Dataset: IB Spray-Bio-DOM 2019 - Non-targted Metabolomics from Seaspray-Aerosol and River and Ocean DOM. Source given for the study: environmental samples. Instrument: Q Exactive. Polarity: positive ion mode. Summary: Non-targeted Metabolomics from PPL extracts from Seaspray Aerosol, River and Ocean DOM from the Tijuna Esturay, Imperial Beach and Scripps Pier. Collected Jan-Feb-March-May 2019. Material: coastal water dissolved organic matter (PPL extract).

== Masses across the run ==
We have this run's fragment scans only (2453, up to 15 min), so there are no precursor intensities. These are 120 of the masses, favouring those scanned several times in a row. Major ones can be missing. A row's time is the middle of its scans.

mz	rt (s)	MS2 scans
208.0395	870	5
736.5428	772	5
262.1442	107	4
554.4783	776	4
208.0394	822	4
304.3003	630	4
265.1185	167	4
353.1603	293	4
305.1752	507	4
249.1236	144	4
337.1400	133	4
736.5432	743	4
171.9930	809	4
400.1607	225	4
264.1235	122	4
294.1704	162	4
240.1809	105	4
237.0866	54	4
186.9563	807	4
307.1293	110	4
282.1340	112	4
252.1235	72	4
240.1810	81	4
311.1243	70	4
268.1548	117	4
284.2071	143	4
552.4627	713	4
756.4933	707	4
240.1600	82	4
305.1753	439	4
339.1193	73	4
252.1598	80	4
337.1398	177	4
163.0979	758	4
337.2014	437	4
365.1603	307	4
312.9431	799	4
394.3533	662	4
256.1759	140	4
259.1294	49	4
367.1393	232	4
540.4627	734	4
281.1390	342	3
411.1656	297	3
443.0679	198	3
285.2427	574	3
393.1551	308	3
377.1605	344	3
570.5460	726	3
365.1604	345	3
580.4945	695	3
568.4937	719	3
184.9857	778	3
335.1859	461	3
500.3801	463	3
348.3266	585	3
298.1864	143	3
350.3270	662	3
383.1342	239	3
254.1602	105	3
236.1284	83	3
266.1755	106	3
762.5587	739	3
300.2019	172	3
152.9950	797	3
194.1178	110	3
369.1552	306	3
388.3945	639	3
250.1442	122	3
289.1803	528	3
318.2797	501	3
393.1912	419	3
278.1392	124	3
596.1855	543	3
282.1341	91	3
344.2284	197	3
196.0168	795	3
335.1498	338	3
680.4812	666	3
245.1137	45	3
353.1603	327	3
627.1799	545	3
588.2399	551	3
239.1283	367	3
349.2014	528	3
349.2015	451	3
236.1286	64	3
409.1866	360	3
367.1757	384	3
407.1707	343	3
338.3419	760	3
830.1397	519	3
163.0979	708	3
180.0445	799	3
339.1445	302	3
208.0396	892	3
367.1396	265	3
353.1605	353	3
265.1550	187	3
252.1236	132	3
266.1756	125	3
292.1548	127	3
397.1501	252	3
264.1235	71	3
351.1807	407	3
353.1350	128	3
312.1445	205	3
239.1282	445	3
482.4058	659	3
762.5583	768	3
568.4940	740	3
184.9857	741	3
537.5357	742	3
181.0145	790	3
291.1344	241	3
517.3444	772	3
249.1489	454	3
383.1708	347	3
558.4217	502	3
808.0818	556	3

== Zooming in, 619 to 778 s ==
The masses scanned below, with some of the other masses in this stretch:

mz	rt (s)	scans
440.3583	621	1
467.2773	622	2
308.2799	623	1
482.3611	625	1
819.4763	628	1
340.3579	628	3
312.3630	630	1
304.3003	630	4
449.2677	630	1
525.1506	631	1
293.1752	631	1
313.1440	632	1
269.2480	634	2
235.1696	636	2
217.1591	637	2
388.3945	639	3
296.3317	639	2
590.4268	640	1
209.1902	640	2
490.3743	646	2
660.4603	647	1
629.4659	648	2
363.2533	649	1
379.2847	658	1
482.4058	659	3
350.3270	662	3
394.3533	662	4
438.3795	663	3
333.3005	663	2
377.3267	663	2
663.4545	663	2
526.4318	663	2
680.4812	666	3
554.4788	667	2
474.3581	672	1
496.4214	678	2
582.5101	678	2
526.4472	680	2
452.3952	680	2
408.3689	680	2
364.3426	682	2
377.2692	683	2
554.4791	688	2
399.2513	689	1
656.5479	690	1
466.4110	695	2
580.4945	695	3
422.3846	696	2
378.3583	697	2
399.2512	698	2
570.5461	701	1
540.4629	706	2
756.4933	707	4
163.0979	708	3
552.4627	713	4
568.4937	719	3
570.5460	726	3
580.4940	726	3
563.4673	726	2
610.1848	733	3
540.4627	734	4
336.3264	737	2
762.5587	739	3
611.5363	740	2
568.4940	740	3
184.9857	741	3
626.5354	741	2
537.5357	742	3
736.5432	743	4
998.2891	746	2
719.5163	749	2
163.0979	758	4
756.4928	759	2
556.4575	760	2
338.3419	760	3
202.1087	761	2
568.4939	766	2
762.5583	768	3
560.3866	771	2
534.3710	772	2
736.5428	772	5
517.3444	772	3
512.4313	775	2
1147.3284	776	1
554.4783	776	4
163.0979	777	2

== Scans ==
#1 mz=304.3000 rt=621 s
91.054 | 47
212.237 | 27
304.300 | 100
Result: [M]+ of C21H38N: Benzododecinium, CCCCCCCCCCCC[N+](C)(C)Cc1ccccc1, or an isomer much like it. Confidence 0.97. Class: Benzene and substituted derivatives.

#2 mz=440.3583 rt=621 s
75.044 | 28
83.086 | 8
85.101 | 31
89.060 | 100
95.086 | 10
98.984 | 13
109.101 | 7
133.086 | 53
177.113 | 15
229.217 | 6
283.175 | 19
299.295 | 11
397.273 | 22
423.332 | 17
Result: C22H50NO7+; most likely C22H46O7 as [M+NH4]+. No structure assigned. Confidence 0.75. Class: Organooxygen compounds.
Chance of each structure for C22H46O7 [M+NH4]+: 38% CCCCCCCCCCOCCOCCOCCOCCOCCOCCO; 62% other

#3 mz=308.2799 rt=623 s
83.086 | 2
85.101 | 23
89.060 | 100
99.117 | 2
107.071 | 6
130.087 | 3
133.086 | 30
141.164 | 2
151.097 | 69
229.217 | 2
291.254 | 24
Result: [M+NH4]+ of C16H34O4; a weak lead is 2-[2-(2-decoxyethoxy)ethoxy]ethanol, CCCCCCCCCCOCCOCCOCCO or something close to it. Confidence 0.56.

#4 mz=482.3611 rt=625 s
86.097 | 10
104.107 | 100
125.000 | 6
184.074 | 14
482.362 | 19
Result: Likely the lipid LPC O-16:0 (C24H52NO6P, [M+H]+). Confidence 0.84.

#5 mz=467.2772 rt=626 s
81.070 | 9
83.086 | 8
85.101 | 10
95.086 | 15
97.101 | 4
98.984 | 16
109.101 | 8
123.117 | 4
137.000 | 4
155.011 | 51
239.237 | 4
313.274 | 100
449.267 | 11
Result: Best ion formula, uncertain: C22H44O8P+. Confidence 0.68.

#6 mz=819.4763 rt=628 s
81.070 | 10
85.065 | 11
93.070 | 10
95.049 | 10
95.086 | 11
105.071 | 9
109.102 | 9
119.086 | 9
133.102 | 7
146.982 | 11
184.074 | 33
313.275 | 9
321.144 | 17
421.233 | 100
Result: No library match. Formula: undetermined. Small ions: 95.086 C7H11+, 95.049 C6H7O+, 93.070 C7H9+, 85.065 C5H9O+, 81.070 C6H9+.

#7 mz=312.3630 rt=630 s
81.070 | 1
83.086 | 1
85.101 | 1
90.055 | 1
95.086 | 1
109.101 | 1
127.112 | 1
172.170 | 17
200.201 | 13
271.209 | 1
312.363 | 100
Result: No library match. Formula: undetermined. Small ions: 109.101 C8H13+, 95.086 C7H11+.

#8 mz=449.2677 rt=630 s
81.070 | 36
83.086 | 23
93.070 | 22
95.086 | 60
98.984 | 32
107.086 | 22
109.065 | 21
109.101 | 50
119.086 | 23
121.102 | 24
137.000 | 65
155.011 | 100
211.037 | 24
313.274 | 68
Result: Best ion formula, uncertain: C22H42O7P+. This ion alone may not settle the call. Confidence 0.64.

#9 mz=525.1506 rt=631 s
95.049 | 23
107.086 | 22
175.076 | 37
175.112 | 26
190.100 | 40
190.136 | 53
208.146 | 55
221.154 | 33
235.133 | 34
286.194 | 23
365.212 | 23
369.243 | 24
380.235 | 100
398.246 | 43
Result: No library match. Formula: undetermined. Small ions: 107.086 C8H11+, 95.049 C6H7O+.

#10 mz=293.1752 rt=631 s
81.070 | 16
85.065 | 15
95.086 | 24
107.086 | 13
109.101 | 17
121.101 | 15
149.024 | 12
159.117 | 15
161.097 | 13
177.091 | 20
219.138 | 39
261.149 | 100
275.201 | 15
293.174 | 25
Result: C17H25O4+; most likely C17H24O4 as [M+H]+. No structure assigned. Confidence 0.81.

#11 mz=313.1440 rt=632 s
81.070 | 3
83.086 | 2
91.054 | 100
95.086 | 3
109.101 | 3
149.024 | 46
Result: [M+H]+ of C19H20O4: Benzyl butyl phthalate, CCCCOC(=O)c1ccccc1C(=O)OCc1ccccc1, or an isomer much like it. Confidence 0.93. Class: Benzene and substituted derivatives.

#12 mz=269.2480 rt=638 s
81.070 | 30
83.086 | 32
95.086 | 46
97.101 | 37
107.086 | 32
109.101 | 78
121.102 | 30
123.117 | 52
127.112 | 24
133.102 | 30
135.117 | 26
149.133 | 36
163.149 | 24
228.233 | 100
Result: Composition C17H33O2+; not identified further. Confidence 1.00.

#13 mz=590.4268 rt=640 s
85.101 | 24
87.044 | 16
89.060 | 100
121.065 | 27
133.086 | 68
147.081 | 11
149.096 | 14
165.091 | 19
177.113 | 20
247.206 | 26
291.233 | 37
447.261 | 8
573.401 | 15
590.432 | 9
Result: [M+NH4]+ of C31H56O9; a weak lead is CCCCCCCCCc1ccc(OCCOCCOCCOCCOCCOCCOCCOCCO)cc1 or something close to it. Confidence 0.52. Class: Phenol ethers.
Chance of each structure for C31H56O9 [M+NH4]+: 30% CCCCCCCCCc1ccc(OCCOCCOCCOCCOCCOCCOCCOCCO)cc1; 20% CCCCCCC(C)(C)c1ccc(OCCOCCOCCOCCOCCOCCOCCOCCO)cc1; 50% other

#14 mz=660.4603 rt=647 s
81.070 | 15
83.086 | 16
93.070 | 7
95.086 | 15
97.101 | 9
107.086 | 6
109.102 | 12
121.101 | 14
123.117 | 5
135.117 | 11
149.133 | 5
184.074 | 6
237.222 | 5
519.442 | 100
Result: Composition C35H67NO8P+; not identified further. Confidence 1.00. Class: Glycerophospholipids.

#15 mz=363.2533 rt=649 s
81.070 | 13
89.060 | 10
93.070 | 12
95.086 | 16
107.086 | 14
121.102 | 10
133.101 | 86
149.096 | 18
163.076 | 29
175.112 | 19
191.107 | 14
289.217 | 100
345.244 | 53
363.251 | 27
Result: Composition C22H35O4+; not identified further. Confidence 1.00.

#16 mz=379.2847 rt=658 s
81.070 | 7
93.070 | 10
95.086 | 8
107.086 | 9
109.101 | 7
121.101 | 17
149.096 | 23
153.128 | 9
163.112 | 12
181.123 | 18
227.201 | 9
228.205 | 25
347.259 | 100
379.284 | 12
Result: Composition C23H39O4+; not identified further. Confidence 0.99.

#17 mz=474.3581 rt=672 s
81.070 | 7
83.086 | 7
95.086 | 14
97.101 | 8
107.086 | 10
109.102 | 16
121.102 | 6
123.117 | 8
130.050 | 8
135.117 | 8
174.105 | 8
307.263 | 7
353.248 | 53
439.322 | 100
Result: C29H48NO4+; most likely C29H44O4 as [M+NH4]+. No structure assigned. Confidence 0.90.

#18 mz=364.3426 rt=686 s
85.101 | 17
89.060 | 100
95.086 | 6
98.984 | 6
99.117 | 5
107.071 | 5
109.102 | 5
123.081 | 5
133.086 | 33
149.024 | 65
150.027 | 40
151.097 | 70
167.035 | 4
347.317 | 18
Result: C20H46NO4+; most likely C20H42O4 as [M+NH4]+. No structure assigned. Confidence 0.92. Class: Organooxygen compounds.
Chance of each structure for C20H42O4 [M+NH4]+: 30% 2-[2-(2-tetradecoxyethoxy)ethoxy]ethanol, CCCCCCCCCCCCCCOCCOCCOCCO; 70% other

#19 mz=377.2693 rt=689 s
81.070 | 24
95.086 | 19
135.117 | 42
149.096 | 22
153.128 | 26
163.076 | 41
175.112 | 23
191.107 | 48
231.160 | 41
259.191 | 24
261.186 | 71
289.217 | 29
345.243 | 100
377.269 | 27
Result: Composition C23H37O4+; not identified further. Confidence 0.99.

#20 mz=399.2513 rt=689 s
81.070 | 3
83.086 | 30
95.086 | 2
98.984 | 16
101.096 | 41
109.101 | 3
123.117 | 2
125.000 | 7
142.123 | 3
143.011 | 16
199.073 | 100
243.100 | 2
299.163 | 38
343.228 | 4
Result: Tentative: Tri(butoxyethyl)phosphate (C18H39O7P, [M+H]+), CCCCOCCOP(=O)(OCCOCCCC)OCCOCCCC, or a close isomer. Class: Organic acids and derivatives > Organic phosphoric acids and derivatives.

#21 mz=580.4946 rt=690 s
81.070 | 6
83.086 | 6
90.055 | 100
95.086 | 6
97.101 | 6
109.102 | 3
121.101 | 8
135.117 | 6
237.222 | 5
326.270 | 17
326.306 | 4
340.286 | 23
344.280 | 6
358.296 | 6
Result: Composition C35H66NO5+; not identified further. Confidence 1.00. Class: Carboxylic acids and derivatives.

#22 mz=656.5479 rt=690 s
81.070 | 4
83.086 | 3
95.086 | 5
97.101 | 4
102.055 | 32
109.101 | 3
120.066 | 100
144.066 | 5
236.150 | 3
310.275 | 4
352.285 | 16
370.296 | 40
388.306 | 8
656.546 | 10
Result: C38H74NO7+; most likely C38H73NO7 as [M+H]+. No structure assigned. Confidence 0.99. Class: Carboxylic acids and derivatives.
Chance of each structure for C38H73NO7 [M+H]+: 11% COC(=O)C(CO)NC(=O)CC(CCCCCCCCCCCC(C)C)OC(=O)CC(O)CCCCCCCCCCCC(C)C (in silico); 89% other

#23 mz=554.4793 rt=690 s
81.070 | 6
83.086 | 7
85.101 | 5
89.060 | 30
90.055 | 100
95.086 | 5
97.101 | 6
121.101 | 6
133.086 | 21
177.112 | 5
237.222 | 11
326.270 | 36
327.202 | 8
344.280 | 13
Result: C33H64NO5+; most likely C33H63NO5 as [M+H]+. No structure assigned. Confidence 0.96.

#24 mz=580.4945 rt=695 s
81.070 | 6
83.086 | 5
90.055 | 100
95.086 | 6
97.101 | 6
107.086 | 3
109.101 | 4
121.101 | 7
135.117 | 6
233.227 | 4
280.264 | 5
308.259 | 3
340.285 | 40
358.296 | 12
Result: Composition C35H66NO5+; not identified further. Confidence 1.00. Class: Carboxylic acids and derivatives.

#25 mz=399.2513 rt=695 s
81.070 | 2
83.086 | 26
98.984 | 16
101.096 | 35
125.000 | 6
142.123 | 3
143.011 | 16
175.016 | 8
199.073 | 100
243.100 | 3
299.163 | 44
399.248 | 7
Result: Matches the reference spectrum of Tri(butoxyethyl)phosphate. Formula C18H39O7P, ion [M+H]+, structure CCCCOCCOP(=O)(OCCOCCCC)OCCOCCCC. (Organic acids and derivatives / Organic phosphoric acids and derivatives)

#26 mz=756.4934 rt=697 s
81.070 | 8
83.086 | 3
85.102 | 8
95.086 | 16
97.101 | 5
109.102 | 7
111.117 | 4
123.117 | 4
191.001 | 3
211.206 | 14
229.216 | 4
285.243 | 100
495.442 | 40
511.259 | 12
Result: The fragments point to sulfoquinovosyldiacylglycerol: SQDG 14:0_14:0, C37H70O12S, [M+NH4]+.

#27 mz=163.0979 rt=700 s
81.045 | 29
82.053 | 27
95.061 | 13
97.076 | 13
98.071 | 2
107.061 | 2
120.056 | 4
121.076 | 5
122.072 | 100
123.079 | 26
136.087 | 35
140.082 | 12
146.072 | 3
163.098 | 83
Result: Composition C8H11N4+; not identified further. Confidence 1.00.

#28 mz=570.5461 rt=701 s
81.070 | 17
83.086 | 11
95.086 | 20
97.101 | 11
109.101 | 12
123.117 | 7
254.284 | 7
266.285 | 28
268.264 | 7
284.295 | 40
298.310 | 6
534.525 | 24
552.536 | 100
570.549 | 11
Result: C35H72NO4+; most likely C35H71NO4 as [M+H]+. No structure assigned. Confidence 0.98.

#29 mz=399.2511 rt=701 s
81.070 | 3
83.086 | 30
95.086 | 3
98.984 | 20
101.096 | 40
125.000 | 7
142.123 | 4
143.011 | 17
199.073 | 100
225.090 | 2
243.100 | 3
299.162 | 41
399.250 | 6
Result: Neutral formula C18H39O7P ([M+H]+); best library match Tri(butoxyethyl)phosphate, SMILES CCCCOCCOP(=O)(OCCOCCCC)OCCOCCCC.

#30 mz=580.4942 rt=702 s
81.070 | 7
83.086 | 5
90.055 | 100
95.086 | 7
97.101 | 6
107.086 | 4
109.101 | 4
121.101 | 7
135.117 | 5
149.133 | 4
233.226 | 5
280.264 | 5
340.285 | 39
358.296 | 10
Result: Composition C35H66NO5+; not identified further. Confidence 1.00.

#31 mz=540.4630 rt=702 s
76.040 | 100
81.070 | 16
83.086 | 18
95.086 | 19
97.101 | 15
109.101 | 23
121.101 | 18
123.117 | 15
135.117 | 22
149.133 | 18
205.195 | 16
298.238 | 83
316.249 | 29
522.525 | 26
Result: Composition C32H62NO5+; not identified further. Confidence 1.00. Class: Carboxylic acids and derivatives.

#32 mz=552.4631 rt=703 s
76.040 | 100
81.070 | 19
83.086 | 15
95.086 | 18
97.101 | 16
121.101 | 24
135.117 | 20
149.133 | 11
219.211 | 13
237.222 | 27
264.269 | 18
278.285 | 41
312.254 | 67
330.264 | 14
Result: Composition C33H62NO5+; not identified further. Confidence 1.00. Class: Carboxylic acids and derivatives.

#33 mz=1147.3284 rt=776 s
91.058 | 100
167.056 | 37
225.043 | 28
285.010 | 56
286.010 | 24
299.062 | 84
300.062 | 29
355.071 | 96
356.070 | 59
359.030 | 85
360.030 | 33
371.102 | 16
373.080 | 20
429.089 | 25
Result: Likely siloxane background ion. Confidence 0.95.

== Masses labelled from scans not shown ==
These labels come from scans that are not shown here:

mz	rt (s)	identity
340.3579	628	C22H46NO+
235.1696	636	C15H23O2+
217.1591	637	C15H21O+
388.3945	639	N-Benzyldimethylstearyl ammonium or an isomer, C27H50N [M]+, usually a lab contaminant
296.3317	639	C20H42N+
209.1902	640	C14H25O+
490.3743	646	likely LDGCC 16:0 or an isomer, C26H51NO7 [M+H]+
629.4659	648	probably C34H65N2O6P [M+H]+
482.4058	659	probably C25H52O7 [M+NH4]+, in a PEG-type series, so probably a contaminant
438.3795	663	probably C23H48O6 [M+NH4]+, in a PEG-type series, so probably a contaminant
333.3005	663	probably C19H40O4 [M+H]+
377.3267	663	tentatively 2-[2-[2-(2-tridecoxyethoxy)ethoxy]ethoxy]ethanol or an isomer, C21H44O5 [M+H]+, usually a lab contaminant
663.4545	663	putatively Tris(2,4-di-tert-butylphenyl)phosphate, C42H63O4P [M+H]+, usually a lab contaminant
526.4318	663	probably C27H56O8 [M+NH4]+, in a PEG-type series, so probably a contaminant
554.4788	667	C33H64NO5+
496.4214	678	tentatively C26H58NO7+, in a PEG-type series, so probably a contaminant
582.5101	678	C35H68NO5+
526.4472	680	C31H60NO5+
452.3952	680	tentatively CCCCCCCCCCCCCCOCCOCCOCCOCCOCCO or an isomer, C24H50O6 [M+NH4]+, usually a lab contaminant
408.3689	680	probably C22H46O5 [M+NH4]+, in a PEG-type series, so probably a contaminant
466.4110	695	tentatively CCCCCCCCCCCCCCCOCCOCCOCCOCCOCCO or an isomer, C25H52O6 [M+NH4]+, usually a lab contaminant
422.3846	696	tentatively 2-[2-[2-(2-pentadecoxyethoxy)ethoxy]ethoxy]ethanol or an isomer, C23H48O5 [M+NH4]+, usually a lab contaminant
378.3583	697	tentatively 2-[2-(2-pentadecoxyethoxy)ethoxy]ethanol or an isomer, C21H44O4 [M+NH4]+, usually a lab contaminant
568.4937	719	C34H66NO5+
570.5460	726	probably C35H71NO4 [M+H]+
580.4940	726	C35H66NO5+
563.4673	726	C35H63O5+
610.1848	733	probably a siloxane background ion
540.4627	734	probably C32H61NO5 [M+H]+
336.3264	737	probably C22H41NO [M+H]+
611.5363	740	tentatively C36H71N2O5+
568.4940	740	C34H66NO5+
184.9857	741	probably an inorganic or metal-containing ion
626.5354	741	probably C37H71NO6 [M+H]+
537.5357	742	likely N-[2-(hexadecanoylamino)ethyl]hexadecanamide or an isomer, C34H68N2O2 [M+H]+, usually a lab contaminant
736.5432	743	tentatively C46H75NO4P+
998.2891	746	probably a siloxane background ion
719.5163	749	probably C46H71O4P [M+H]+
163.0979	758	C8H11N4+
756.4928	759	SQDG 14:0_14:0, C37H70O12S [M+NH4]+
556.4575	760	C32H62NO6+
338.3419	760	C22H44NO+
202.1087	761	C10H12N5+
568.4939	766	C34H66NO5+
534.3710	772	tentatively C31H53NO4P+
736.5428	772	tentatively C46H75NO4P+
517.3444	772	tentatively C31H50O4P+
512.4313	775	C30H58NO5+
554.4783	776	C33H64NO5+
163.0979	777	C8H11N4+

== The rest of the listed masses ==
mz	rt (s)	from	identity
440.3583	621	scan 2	probably C22H46O7 [M+NH4]+
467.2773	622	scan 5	tentatively C22H44O8P+
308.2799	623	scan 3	tentatively 2-[2-(2-decoxyethoxy)ethoxy]ethanol or an isomer, C16H34O4 [M+NH4]+, usually a lab contaminant
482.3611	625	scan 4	likely LPC O-16:0, C24H52NO6P [M+H]+
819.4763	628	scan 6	unknown
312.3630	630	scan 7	unknown
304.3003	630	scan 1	Benzododecinium or an isomer, C21H38N [M]+, usually a lab contaminant
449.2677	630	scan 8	tentatively C22H42O7P+
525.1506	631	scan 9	unknown
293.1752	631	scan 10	probably C17H24O4 [M+H]+
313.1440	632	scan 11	Benzyl butyl phthalate or an isomer, C19H20O4 [M+H]+, usually a lab contaminant
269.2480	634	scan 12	C17H33O2+
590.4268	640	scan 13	tentatively CCCCCCCCCc1ccc(OCCOCCOCCOCCOCCOCCOCCOCCO)cc1 or an isomer, C31H56O9 [M+NH4]+, usually a lab contaminant
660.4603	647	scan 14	C35H67NO8P+
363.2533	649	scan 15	C22H35O4+
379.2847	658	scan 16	C23H39O4+
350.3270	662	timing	probably [M+NH4]+ of the molecule that gives 333.3005 (C19H40O4)
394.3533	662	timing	probably [M+NH4]+ of the molecule that gives 377.3267 (C21H44O5), usually a lab contaminant
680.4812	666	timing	probably [M+NH4]+ of the molecule that gives 663.4545 (putatively Tris(2,4-di-tert-butylphenyl)phosphate), usually a lab contaminant
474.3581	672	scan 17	probably C29H44O4 [M+NH4]+
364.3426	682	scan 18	probably C20H42O4 [M+NH4]+, in a PEG-type series, so probably a contaminant
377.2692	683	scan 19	C23H37O4+
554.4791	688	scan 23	probably C33H63NO5 [M+H]+
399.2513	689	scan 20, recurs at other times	tentatively Tri(butoxyethyl)phosphate or an isomer, C18H39O7P [M+H]+, usually a lab contaminant (perhaps background, or a peak's tail)
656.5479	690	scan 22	probably C38H73NO7 [M+H]+
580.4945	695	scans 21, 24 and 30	C35H66NO5+
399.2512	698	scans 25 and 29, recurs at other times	putatively Tri(butoxyethyl)phosphate, C18H39O7P [M+H]+, usually a lab contaminant (perhaps background, or a peak's tail)
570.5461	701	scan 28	probably C35H71NO4 [M+H]+
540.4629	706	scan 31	C32H62NO5+
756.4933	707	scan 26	SQDG 14:0_14:0, C37H70O12S [M+NH4]+
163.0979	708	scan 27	C8H11N4+
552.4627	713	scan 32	C33H62NO5+
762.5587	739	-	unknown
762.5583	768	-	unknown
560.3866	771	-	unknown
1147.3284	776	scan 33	probably a siloxane background ion

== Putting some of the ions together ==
- At 663 s, 2 masses probably come from one molecule, C19H40O4: 333.3005 [M+H]+ and 350.3270 [M+NH4]+.
- At 663 s, 2 masses probably come from one molecule, tentatively 2-[2-[2-(2-tridecoxyethoxy)ethoxy]ethoxy]ethanol or an isomer (C21H44O5), usually a lab contaminant: 377.3267 [M+H]+ and 394.3533 [M+NH4]+.
- At 663 s, 2 masses probably come from one molecule, putatively Tris(2,4-di-tert-butylphenyl)phosphate (C42H63O4P), usually a lab contaminant: 663.4545 [M+H]+ and 680.4812 [M+NH4]+.